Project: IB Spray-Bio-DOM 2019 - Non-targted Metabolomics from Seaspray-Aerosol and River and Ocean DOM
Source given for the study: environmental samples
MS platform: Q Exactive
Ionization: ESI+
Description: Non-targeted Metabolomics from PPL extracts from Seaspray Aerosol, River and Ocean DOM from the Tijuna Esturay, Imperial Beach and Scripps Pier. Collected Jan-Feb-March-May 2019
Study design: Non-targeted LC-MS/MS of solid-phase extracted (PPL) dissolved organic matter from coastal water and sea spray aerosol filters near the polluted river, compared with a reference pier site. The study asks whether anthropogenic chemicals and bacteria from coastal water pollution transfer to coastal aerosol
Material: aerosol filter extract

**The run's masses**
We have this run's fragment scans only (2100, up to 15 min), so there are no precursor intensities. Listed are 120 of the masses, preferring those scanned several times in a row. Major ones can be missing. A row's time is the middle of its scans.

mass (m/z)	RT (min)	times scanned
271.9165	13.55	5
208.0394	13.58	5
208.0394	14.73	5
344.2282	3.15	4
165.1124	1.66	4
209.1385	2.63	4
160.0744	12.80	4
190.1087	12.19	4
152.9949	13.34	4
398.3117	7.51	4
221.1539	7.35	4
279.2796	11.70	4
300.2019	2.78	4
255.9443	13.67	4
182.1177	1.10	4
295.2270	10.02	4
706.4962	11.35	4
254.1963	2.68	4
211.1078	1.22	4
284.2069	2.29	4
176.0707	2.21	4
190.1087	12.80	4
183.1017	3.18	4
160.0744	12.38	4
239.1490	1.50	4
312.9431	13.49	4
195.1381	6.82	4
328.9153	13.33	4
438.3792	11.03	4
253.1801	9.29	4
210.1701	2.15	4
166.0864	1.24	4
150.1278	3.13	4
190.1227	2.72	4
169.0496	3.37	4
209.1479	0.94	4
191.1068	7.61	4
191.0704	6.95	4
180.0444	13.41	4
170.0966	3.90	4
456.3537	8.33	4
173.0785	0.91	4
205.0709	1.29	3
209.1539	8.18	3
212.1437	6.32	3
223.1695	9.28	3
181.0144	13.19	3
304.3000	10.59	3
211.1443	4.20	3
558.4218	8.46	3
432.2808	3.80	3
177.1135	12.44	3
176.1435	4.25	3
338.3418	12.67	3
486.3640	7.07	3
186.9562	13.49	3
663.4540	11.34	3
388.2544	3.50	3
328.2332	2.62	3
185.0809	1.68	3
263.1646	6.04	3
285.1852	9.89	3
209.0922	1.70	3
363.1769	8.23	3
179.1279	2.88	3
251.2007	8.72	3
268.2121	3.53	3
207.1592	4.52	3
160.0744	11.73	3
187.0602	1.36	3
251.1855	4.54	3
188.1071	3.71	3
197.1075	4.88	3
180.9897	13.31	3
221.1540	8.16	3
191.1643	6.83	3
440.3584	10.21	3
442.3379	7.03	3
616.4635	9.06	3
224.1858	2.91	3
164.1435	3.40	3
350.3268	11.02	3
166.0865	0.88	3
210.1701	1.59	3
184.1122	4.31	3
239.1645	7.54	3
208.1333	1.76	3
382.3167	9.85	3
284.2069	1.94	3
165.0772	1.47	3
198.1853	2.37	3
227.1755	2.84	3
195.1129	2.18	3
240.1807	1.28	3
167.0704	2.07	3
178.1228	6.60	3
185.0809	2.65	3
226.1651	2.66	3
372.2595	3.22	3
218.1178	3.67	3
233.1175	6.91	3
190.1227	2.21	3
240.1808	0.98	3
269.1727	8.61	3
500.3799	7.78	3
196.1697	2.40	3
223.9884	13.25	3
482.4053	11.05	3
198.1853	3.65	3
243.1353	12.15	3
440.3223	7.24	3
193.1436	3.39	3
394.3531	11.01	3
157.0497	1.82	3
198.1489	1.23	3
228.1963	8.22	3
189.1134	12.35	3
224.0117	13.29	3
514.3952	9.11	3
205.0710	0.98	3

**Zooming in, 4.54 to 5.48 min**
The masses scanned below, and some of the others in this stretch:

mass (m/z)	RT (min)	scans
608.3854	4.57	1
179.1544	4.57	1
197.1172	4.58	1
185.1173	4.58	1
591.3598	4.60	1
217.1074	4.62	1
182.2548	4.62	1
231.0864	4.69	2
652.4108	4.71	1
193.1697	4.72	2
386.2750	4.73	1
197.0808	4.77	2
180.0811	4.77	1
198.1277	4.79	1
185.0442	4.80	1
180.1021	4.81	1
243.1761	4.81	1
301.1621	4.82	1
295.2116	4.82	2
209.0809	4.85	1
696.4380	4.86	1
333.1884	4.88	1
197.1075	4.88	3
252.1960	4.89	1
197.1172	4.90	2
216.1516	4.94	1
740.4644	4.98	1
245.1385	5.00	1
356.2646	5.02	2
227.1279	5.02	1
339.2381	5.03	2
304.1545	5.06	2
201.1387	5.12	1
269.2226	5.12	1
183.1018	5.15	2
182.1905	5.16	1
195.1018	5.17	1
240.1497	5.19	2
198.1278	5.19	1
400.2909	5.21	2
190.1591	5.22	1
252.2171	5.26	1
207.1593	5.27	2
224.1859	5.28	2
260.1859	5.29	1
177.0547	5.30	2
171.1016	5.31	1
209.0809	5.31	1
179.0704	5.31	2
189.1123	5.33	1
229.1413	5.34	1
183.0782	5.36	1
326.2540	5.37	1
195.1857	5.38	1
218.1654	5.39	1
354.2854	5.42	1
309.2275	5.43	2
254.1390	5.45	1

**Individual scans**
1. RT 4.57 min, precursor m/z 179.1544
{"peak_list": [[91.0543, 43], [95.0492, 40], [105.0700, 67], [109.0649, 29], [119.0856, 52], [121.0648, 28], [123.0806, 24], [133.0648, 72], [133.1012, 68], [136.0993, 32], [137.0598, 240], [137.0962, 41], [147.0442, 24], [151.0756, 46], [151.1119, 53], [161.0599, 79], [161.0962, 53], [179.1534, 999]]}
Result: Best ion formula, uncertain: C11H19N2+. This spectrum alone may not be enough to confirm it.

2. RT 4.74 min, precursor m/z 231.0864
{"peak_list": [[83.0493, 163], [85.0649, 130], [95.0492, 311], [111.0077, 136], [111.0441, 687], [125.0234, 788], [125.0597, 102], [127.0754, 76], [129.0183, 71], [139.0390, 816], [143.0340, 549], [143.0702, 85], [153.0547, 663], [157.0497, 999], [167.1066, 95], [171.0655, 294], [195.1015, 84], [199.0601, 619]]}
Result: The ion is C10H15O6+.
Peak formulas, by exact mass: 199.0601 C9H11O5+ (CH4O lost) | 171.0655 C8H11O4+ (C2H4O2 lost) | 157.0497 C7H9O4+ (C3H6O2 lost) | 153.0547 C8H9O3+ (C2H6O3 lost) | 143.0702 C7H11O3+ (C3H4O3 lost) | 143.0340 C6H7O4+ (C4H8O2 lost) | 139.0390 C7H7O3+ (C3H8O3 lost) | 129.0183 C5H5O4+ | 127.0754 C7H11O2+ | 125.0597 C7H9O2+ | 125.0234 C6H5O3+ | 111.0441 C6H7O2+ | 111.0077 C5H3O3+ | 95.0492 C6H7O+ | 85.0649 C5H9O+ | 83.0493 C5H7O+

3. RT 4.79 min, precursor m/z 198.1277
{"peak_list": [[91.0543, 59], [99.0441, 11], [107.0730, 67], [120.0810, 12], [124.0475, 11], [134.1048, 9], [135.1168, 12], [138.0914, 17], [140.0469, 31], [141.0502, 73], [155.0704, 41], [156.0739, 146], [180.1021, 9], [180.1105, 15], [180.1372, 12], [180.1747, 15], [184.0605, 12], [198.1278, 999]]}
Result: The ion is C14H16N+.

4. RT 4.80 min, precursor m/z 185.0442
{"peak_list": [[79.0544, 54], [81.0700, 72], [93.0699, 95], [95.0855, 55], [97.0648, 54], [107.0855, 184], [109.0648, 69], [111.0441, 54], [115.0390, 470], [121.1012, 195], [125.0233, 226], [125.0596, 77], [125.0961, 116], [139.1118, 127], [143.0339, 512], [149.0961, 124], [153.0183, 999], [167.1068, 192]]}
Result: The ion is C8H9O5+.
Peak formulas, by exact mass: 153.0183 C7H5O4+ (CH4O lost) | 143.0339 C6H7O4+ (C2H2O lost) | 125.0233 C6H5O3+ (C2H4O2 lost) | 115.0390 C5H7O3+ (C3H2O2 lost) | 111.0441 C6H7O2+ (C2H2O3 lost) | 97.0648 C6H9O+ (C2O4 lost) | 79.0544 C6H7+

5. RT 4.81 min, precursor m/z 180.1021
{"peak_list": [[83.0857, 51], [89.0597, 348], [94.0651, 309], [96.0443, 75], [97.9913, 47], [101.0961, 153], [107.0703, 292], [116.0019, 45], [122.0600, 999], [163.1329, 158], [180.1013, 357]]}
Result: C10H14NO2+; most likely C10H13NO2 as [M+H]+. No structure assigned.
Peak formulas, by exact mass: 180.1013 C10H14NO2+ (precursor) | 122.0600 C7H8NO+ (C3H6O lost) | 96.0443 C5H6NO+ (C5H8O lost) | 94.0651 C6H8N+ (C4H6O2 lost) | 83.0857 C6H11+ (C4H3NO2 lost)
Candidates for C10H13NO2 [M+H]+, with the chance of each: 3-(1,3-dioxan-2-yl)aniline, Nc1cccc(C2OCCCO2)c1, p=9% | 4-(4-aminophenyl)-4-hydroxybutan-2-one, CC(=O)CC(O)c1ccc(N)cc1, p=7% | something else, p=84%

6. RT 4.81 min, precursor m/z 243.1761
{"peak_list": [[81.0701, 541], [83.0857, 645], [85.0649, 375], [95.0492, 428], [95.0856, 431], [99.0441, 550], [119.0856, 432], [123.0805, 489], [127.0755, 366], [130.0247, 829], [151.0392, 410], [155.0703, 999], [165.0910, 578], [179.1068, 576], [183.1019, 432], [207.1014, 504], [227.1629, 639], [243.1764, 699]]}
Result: Fragments with one fitting formula: 123.0805 C8H11O+, 119.0856 C9H11+, 95.0856 C7H11+, 95.0492 C6H7O+, 85.0649 C5H9O+, 83.0857 C6H11+, 81.0701 C6H9+.

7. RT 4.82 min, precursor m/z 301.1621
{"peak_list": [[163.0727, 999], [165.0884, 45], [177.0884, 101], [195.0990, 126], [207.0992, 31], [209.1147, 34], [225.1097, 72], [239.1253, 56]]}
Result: C11H21N6O4+; most likely C11H20N6O4 as [M+H]+. No structure assigned.
Peak formulas, by exact mass: 239.1253 C9H15N6O2+ (C2H6O2 lost) | 225.1097 C8H13N6O2+ (C3H8O2 lost) | 195.0990 C7H11N6O+ | 165.0884 C6H9N6+ | 163.0727 C6H7N6+
Candidates, with the chance of each: COCNc1nc(N(CO)COC)nc(N(CO)COC)n1 as [M+H-H2O]+, p=18% | COCNc1nc(NC(C)=O)nc(N(COC)COC)n1 as [M+H]+, p=7% | COCN(CO)c1nc(NCO)nc(N(COC)COC)n1 as [M+H-H2O]+, p=6% | COCNc1nc(N(C)COC)nc(N(C=O)COC)n1 as [M+H]+, p=4% | something else, p=65%

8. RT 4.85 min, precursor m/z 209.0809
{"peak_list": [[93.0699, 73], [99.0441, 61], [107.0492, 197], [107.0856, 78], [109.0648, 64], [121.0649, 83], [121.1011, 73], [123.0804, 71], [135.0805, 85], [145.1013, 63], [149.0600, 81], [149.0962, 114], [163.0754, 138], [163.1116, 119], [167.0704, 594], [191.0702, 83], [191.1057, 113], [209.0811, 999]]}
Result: The ion is C11H13O4+.
Peak formulas, by exact mass: 209.0811 C11H13O4+ (precursor) | 191.0702 C11H11O3+ (H2O lost) | 167.0704 C9H11O3+ (C2H2O lost) | 163.0754 C10H11O2+ (CH2O2 lost) | 149.0600 C9H9O2+ (C2H4O2 lost) | 135.0805 C9H11O+ (C2H2O3 lost) | 123.0804 C8H11O+ (C3H2O3 lost) | 121.0649 C8H9O+ (C3H4O3 lost) | 109.0648 C7H9O+ | 107.0856 C8H11+ | 107.0492 C7H7O+ | 99.0441 C5H7O2+ | 93.0699 C7H9+

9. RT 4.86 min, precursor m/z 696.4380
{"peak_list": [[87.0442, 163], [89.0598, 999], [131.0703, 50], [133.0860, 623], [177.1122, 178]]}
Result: Likely HO-PEG15-OH, OCCOCCOCCOCCOCCOCCOCCOCCOCCOCCOCCOCCOCCOCCOCCO (C30H62O16, [M+NH4]+). Likely class: Organooxygen compounds.
Peak formulas, by exact mass: 177.1122 C8H17O4+ (*CCOCCOCCOCCO) | 133.0860 C6H13O3+ (*CCOCCOCCO) | 131.0703 C6H11O3+ | 89.0598 C4H9O2+ (*CCOCCO) | 87.0442 C4H7O2+
Candidates for C30H62O16 [M+NH4]+, with the chance of each: HO-PEG15-OH, OCCOCCOCCOCCOCCOCCOCCOCCOCCOCCOCCOCCOCCOCCOCCO, p=89% | something else, p=11%

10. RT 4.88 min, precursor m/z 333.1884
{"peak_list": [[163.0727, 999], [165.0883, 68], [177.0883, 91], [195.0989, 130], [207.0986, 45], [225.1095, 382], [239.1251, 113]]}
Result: C12H25N6O5+; most likely C12H24N6O5 as [M+H]+. No structure assigned.
Peak formulas, by exact mass: 239.1251 C9H15N6O2+ | 207.0986 C7H15N2O5+ | 177.0883 C7H9N6+ | 165.0883 C6H9N6+ | 163.0727 C6H7N6+
Candidates for C12H24N6O5 [M+H]+, with the chance of each: COCN(COC)c1nc(NCO)nc(N(COC)COC)n1, p=47% | COCNc1nc(N(CO)COC)nc(N(COC)COC)n1, p=30% | something else, p=23%

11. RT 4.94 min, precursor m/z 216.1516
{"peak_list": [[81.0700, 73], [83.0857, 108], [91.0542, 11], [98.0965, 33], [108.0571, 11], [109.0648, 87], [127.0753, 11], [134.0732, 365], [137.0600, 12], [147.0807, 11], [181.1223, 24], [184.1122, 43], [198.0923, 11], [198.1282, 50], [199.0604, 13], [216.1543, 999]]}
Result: Formula candidates: C12H23ClN+, score 0.10. Fragments with one fitting formula: 98.0965 C6H12N+, 83.0857 C6H11+, 81.0700 C6H9+.

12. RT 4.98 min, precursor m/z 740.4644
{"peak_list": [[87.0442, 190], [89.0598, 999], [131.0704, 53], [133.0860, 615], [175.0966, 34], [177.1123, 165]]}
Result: Likely HO-PEG16-OH, OCCOCCOCCOCCOCCOCCOCCOCCOCCOCCOCCOCCOCCOCCOCCOCCO (C32H66O17, [M+NH4]+). Likely class: Organooxygen compounds.
Peak formulas, by exact mass: 177.1123 C8H17O4+ (*CCOCCOCCOCCO) | 133.0860 C6H13O3+ (*CCOCCOCCO) | 131.0704 C6H11O3+ | 89.0598 C4H9O2+ (*CCOCCO) | 87.0442 C4H7O2+
Candidates for C32H66O17 [M+NH4]+, with the chance of each: HO-PEG16-OH, OCCOCCOCCOCCOCCOCCOCCOCCOCCOCCOCCOCCOCCOCCOCCOCCO, p=84% | something else, p=16%

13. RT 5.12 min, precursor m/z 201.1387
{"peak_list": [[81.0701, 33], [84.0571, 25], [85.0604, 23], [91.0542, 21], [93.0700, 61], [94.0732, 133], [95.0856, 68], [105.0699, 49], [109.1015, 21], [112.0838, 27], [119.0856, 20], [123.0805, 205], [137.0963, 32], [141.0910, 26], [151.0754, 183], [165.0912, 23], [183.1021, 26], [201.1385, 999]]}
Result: Fragments with one fitting formula: 119.0856 C9H11+, 105.0699 C8H9+, 95.0856 C7H11+, 93.0700 C7H9+, 91.0542 C7H7+, 81.0701 C6H9+.

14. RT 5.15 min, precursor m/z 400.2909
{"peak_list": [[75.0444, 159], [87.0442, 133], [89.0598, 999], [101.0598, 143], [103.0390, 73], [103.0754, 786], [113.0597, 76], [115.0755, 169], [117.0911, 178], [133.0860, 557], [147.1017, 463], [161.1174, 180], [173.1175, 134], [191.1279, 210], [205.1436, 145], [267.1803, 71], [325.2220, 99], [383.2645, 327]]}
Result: C18H42NO8+; most likely C18H38O8 as [M+NH4]+. No structure assigned.
Peak formulas, by exact mass: 383.2645 C18H39O8+ (NH3 lost) | 325.2220 C15H33O7+ (C3H9NO lost) | 267.1803 C12H27O6+ | 205.1436 C10H21O4+ | 191.1279 C9H19O4+ | 173.1175 C9H17O3+ | 161.1174 C8H17O3+ | 147.1017 C7H15O3+ | 133.0860 C6H13O3+ | 117.0911 C6H13O2+ | 115.0755 C6H11O2+ | 113.0597 C6H9O2+ | 103.0754 C5H11O2+ | 103.0390 C4H7O3+ | 101.0598 C5H9O2+ | 89.0598 C4H9O2+ | 87.0442 C4H7O2+ | 75.0444 C3H7O2+

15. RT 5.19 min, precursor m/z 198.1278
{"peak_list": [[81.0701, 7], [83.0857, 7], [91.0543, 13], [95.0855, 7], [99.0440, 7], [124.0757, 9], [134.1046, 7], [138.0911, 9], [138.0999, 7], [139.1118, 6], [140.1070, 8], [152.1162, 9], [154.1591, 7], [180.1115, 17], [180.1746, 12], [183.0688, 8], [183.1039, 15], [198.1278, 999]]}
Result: Best ion formula, uncertain: C14H16N+.

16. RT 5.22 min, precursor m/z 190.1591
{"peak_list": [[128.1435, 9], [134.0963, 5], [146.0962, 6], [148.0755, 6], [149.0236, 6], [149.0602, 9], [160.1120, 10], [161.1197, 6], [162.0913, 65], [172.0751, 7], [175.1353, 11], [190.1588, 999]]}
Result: C13H20N+; most likely C13H19N as [M+H]+. No structure assigned.

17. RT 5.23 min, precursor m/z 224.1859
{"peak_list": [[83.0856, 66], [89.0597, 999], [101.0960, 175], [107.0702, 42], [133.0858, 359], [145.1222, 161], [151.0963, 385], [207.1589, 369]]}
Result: Best structure, with high confidence: Triethylene glycol monobutyl ether, CCCCOCCOCCOCCO (C10H22O4, [M+NH4]+). Likely class: Organooxygen compounds.
Peak formulas, by exact mass: 207.1589 C10H23O4+ (NH3 lost) | 151.0963 C6H15O4+ (*OCCOCCOCCO) | 145.1222 C8H17O2+ (*CCOCCOCCCC) | 107.0702 C4H11O3+ (*OCCOCCO) | 101.0960 C6H13O+ (*CCOCCCC) | 89.0597 C4H9O2+ (*CCOCCO) | 83.0856 C6H11+
Candidates for C10H22O4 [M+NH4]+, with the chance of each: Triethylene glycol monobutyl ether, CCCCOCCOCCOCCO, p=96% | something else, p=4%

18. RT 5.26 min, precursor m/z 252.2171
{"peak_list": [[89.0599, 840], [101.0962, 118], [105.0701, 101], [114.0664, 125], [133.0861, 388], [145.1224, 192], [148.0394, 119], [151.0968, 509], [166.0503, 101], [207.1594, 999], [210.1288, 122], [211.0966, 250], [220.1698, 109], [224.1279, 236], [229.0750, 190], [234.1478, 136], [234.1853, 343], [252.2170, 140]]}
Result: C12H30NO4+; most likely C12H26O4 as [M+NH4]+. No structure assigned. This scan alone may not settle the call.
Peak formulas, by exact mass: 252.2170 C12H30NO4+ (precursor) | 207.1594 C10H23O4+ (C2H7N lost) | 151.0968 C6H15O4+ | 133.0861 C6H13O3+ | 105.0701 C8H9+ | 101.0962 C6H13O+ | 89.0599 C4H9O2+

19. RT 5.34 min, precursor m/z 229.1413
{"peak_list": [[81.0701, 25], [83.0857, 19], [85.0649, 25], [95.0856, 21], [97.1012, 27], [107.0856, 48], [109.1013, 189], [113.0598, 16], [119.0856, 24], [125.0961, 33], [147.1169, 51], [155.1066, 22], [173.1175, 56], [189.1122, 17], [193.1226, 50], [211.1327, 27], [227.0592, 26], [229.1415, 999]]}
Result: Comes out with scan 17, and the two masses fit one molecule, C10H22O4, as [M+NH4]+ there and [M+Na]+ here. Tentatively Triethylene glycol monobutyl ether, CCCCOCCOCCOCCO or a related isomer (C10H22O4, [M+Na]+). This ion alone may not settle the call.
Peak formulas, by exact mass: 229.1415 C10H22NaO4+ (precursor) | 173.1175 C9H17O3+ | 155.1066 C9H15O2+ | 125.0961 C8H13O+ | 119.0856 C9H11+ | 113.0598 C6H9O2+ | 109.1013 C8H13+ | 107.0856 C8H11+ | 97.1012 C7H13+ | 95.0856 C7H11+ | 85.0649 C5H9O+ | 83.0857 C6H11+ | 81.0701 C6H9+

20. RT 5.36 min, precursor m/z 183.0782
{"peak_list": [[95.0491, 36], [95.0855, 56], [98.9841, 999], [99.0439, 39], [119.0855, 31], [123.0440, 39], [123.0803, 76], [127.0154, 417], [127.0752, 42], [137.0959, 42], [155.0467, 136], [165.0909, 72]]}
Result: Best structure, with high confidence: Triethyl phosphate, CCOP(=O)(OCC)OCC (C6H15O4P, [M+H]+). Likely class: Organic phosphoric acids and derivatives. This scan alone may not settle the call.
Peak formulas, by exact mass: 155.0467 C4H12O4P+ (C2H4 lost) | 127.0154 C2H8O4P+ (C4H8 lost) | 98.9841 H4O4P+ (C6H12 lost)
Candidates for C6H15O4P [M+H]+, with the chance of each: Triethyl phosphate, CCOP(=O)(OCC)OCC, p=91% | something else, p=9%

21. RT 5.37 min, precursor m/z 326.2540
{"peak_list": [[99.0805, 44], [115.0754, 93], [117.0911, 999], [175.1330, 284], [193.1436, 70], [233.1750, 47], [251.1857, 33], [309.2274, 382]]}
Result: Tentatively PPG (5), CC(O)COC(C)COC(C)COC(C)COC(C)CO or a related isomer (C15H32O6, [M+NH4]+). Likely class: Organooxygen compounds.
Peak formulas, by exact mass: 309.2274 C15H33O6+ (NH3 lost) | 233.1750 C12H25O4+ | 193.1436 C9H21O4+ | 175.1330 C9H19O3+ | 117.0911 C6H13O2+ | 115.0754 C6H11O2+ | 99.0805 C6H11O+
Candidates for C15H32O6 [M+NH4]+, with the chance of each: PPG (5), CC(O)COC(C)COC(C)COC(C)COC(C)CO, p=33% | OCCCOCCCOCCCOCCCOCCCO, p=22% | CC(O)COCC(C)OCC(C)OCC(C)OCC(C)O (in silico), p=6% | CC(O)COC(C)COCC(C)OCC(C)OCC(C)O, p=4% | CC(O)COCC(C)OC(C)COCC(C)OC(C)CO, p=3% | something else, p=32%

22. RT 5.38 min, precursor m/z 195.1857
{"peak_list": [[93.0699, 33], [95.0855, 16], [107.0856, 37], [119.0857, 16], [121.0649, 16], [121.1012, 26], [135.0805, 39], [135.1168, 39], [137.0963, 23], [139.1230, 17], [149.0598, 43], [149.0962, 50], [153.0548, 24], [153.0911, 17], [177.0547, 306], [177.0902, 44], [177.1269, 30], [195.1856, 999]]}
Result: Fragments with one fitting formula: 139.1230 C8H15N2+, 135.1168 C10H15+, 107.0856 C8H11+, 95.0855 C7H11+, 93.0699 C7H9+.

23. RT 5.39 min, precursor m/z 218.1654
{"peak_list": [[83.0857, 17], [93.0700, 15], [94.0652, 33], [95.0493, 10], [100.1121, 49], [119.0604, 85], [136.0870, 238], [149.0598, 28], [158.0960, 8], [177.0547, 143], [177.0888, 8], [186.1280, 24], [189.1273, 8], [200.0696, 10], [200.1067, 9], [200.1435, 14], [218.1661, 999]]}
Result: Best ion formula, uncertain: C13H20N3+.
Peak formulas, by exact mass: 218.1661 C13H20N3+ (precursor) | 136.0870 C7H10N3+ (C6H10 lost) | 119.0604 C7H7N2+ (C6H13N lost) | 100.1121 C6H14N+ | 94.0652 C6H8N+ | 93.0700 C7H9+ | 83.0857 C6H11+

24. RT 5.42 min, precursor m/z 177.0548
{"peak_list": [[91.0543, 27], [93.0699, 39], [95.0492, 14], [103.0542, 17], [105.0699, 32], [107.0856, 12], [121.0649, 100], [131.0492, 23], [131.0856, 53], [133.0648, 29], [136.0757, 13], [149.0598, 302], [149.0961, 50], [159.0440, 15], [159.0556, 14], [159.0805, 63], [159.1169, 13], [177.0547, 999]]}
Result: The ion is C10H9O3+. This scan alone may not settle the call.
Peak formulas, by exact mass: 177.0547 C10H9O3+ (precursor) | 159.0440 C10H7O2+ (H2O lost) | 149.0598 C9H9O2+ (CO lost) | 133.0648 C9H9O+ (CO2 lost) | 131.0492 C9H7O+ (CH2O2 lost) | 121.0649 C8H9O+ (C2O2 lost) | 105.0699 C8H9+ (C2O3 lost) | 103.0542 C8H7+ (C2H2O3 lost) | 95.0492 C6H7O+ (C4H2O2 lost) | 93.0699 C7H9+ (C3O3 lost) | 91.0543 C7H7+ (C3H2O3 lost)

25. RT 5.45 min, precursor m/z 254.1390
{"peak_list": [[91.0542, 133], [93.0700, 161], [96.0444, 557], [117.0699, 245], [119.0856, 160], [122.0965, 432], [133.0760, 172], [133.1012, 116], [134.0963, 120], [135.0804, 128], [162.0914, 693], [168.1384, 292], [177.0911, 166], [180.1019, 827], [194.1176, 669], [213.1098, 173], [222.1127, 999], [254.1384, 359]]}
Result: Best ion formula, uncertain: C13H20NO4+.
Peak formulas, by exact mass: 254.1384 C13H20NO4+ (precursor) | 222.1127 C12H16NO3+ (CH4O lost) | 194.1176 C11H16NO2+ (C2H4O2 lost) | 180.1019 C10H14NO2+ (C3H6O2 lost) | 177.0911 C11H13O2+ (C2H7NO2 lost) | 168.1384 C10H18NO+ (C3H2O3 lost) | 162.0914 C10H12NO+ (C3H8O3 lost) | 135.0804 C9H11O+ | 134.0963 C9H12N+ | 133.1012 C10H13+ | 122.0965 C8H12N+ | 119.0856 C9H11+ | 117.0699 C9H9+ | 96.0444 C5H6NO+ | 93.0700 C7H9+ | 91.0542 C7H7+

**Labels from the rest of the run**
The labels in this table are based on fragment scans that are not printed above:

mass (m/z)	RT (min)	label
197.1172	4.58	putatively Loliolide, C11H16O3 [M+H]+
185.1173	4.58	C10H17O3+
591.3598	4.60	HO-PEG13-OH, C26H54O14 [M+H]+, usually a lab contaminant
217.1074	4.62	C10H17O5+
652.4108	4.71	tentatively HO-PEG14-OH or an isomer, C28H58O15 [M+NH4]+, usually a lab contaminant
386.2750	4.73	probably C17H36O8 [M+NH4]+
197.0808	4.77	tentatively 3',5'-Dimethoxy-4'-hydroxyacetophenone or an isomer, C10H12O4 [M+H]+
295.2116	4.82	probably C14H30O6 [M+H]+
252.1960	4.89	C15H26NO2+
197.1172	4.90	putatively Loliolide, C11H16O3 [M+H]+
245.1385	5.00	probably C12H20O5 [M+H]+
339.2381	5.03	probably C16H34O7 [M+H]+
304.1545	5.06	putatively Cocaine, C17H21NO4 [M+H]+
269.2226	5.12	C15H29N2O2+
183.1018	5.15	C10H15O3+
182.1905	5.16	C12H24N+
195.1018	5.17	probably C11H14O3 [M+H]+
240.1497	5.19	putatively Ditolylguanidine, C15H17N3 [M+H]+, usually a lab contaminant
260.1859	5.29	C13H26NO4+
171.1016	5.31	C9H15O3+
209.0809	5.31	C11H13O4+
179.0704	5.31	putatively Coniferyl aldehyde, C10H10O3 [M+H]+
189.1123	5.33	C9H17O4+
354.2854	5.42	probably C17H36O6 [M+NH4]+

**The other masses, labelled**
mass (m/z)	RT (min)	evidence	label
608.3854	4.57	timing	probably [M+NH4]+ of the molecule that gives 591.3598 (HO-PEG13-OH), usually a lab contaminant
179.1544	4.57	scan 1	tentatively C11H19N2+
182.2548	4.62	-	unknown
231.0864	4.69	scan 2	C10H15O6+
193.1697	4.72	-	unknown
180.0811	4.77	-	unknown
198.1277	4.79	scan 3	probably C14H16N+
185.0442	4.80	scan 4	C8H9O5+
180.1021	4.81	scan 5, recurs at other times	probably C10H13NO2 [M+H]+ (perhaps background, or a peak's tail)
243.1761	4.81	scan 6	unknown
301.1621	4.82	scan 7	probably C11H20N6O4 [M+H]+
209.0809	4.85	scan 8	C11H13O4+
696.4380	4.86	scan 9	likely HO-PEG15-OH, C30H62O16 [M+NH4]+, usually a lab contaminant
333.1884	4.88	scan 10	probably C12H24N6O5 [M+H]+
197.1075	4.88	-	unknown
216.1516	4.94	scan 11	unknown
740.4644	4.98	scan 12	likely HO-PEG16-OH, C32H66O17 [M+NH4]+, usually a lab contaminant
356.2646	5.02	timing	probably [M+NH4]+ of the molecule that gives 339.2381 (C16H34O7)
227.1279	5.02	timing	probably [M+H-H2O]+ of the molecule that gives 245.1385 (C12H20O5)
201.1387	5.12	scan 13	unknown
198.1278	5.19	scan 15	tentatively C14H16N+
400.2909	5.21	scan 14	probably C18H38O8 [M+NH4]+
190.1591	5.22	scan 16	probably C13H19N [M+H]+
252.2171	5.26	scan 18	probably C12H26O4 [M+NH4]+
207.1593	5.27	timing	probably [M+H]+ of the molecule that gives 224.1859 (Triethylene glycol monobutyl ether), usually a lab contaminant
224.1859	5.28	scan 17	Triethylene glycol monobutyl ether, C10H22O4 [M+NH4]+, usually a lab contaminant
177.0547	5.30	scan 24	probably C10H9O3+
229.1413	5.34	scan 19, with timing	probably [M+Na]+ of the molecule that gives 224.1859 (Triethylene glycol monobutyl ether), usually a lab contaminant
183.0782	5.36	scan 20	likely Triethyl phosphate, C6H15O4P [M+H]+, usually a lab contaminant
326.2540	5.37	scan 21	tentatively PPG (5) or an isomer, C15H32O6 [M+NH4]+, usually a lab contaminant
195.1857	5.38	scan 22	unknown
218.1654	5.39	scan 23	tentatively C13H20N3+
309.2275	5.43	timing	probably [M+H]+ of the molecule that gives 326.2540 (tentatively PPG (5) or an isomer), usually a lab contaminant
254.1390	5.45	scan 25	tentatively C13H20NO4+

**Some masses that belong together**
- At 4.60 min, 2 masses probably come from one molecule, HO-PEG13-OH (C26H54O14), usually a lab contaminant: 591.3598 [M+H]+ and 608.3854 [M+NH4]+.
- At 5.00 min, 2 masses probably come from one molecule, C12H20O5: 245.1385 [M+H]+ and 227.1279 [M+H-H2O]+.
- At 5.03 min, 2 masses probably come from one molecule, C16H34O7: 339.2381 [M+H]+ and 356.2646 [M+NH4]+.
- At 5.28 min, 3 masses probably come from one molecule, Triethylene glycol monobutyl ether (C10H22O4), usually a lab contaminant: 224.1859 [M+NH4]+, 207.1593 [M+H]+ and 229.1413 [M+Na]+.
- At 5.37 min, 2 masses probably come from one molecule, tentatively PPG (5) or an isomer (C15H32O6), usually a lab contaminant: 326.2540 [M+NH4]+ and 309.2275 [M+H]+.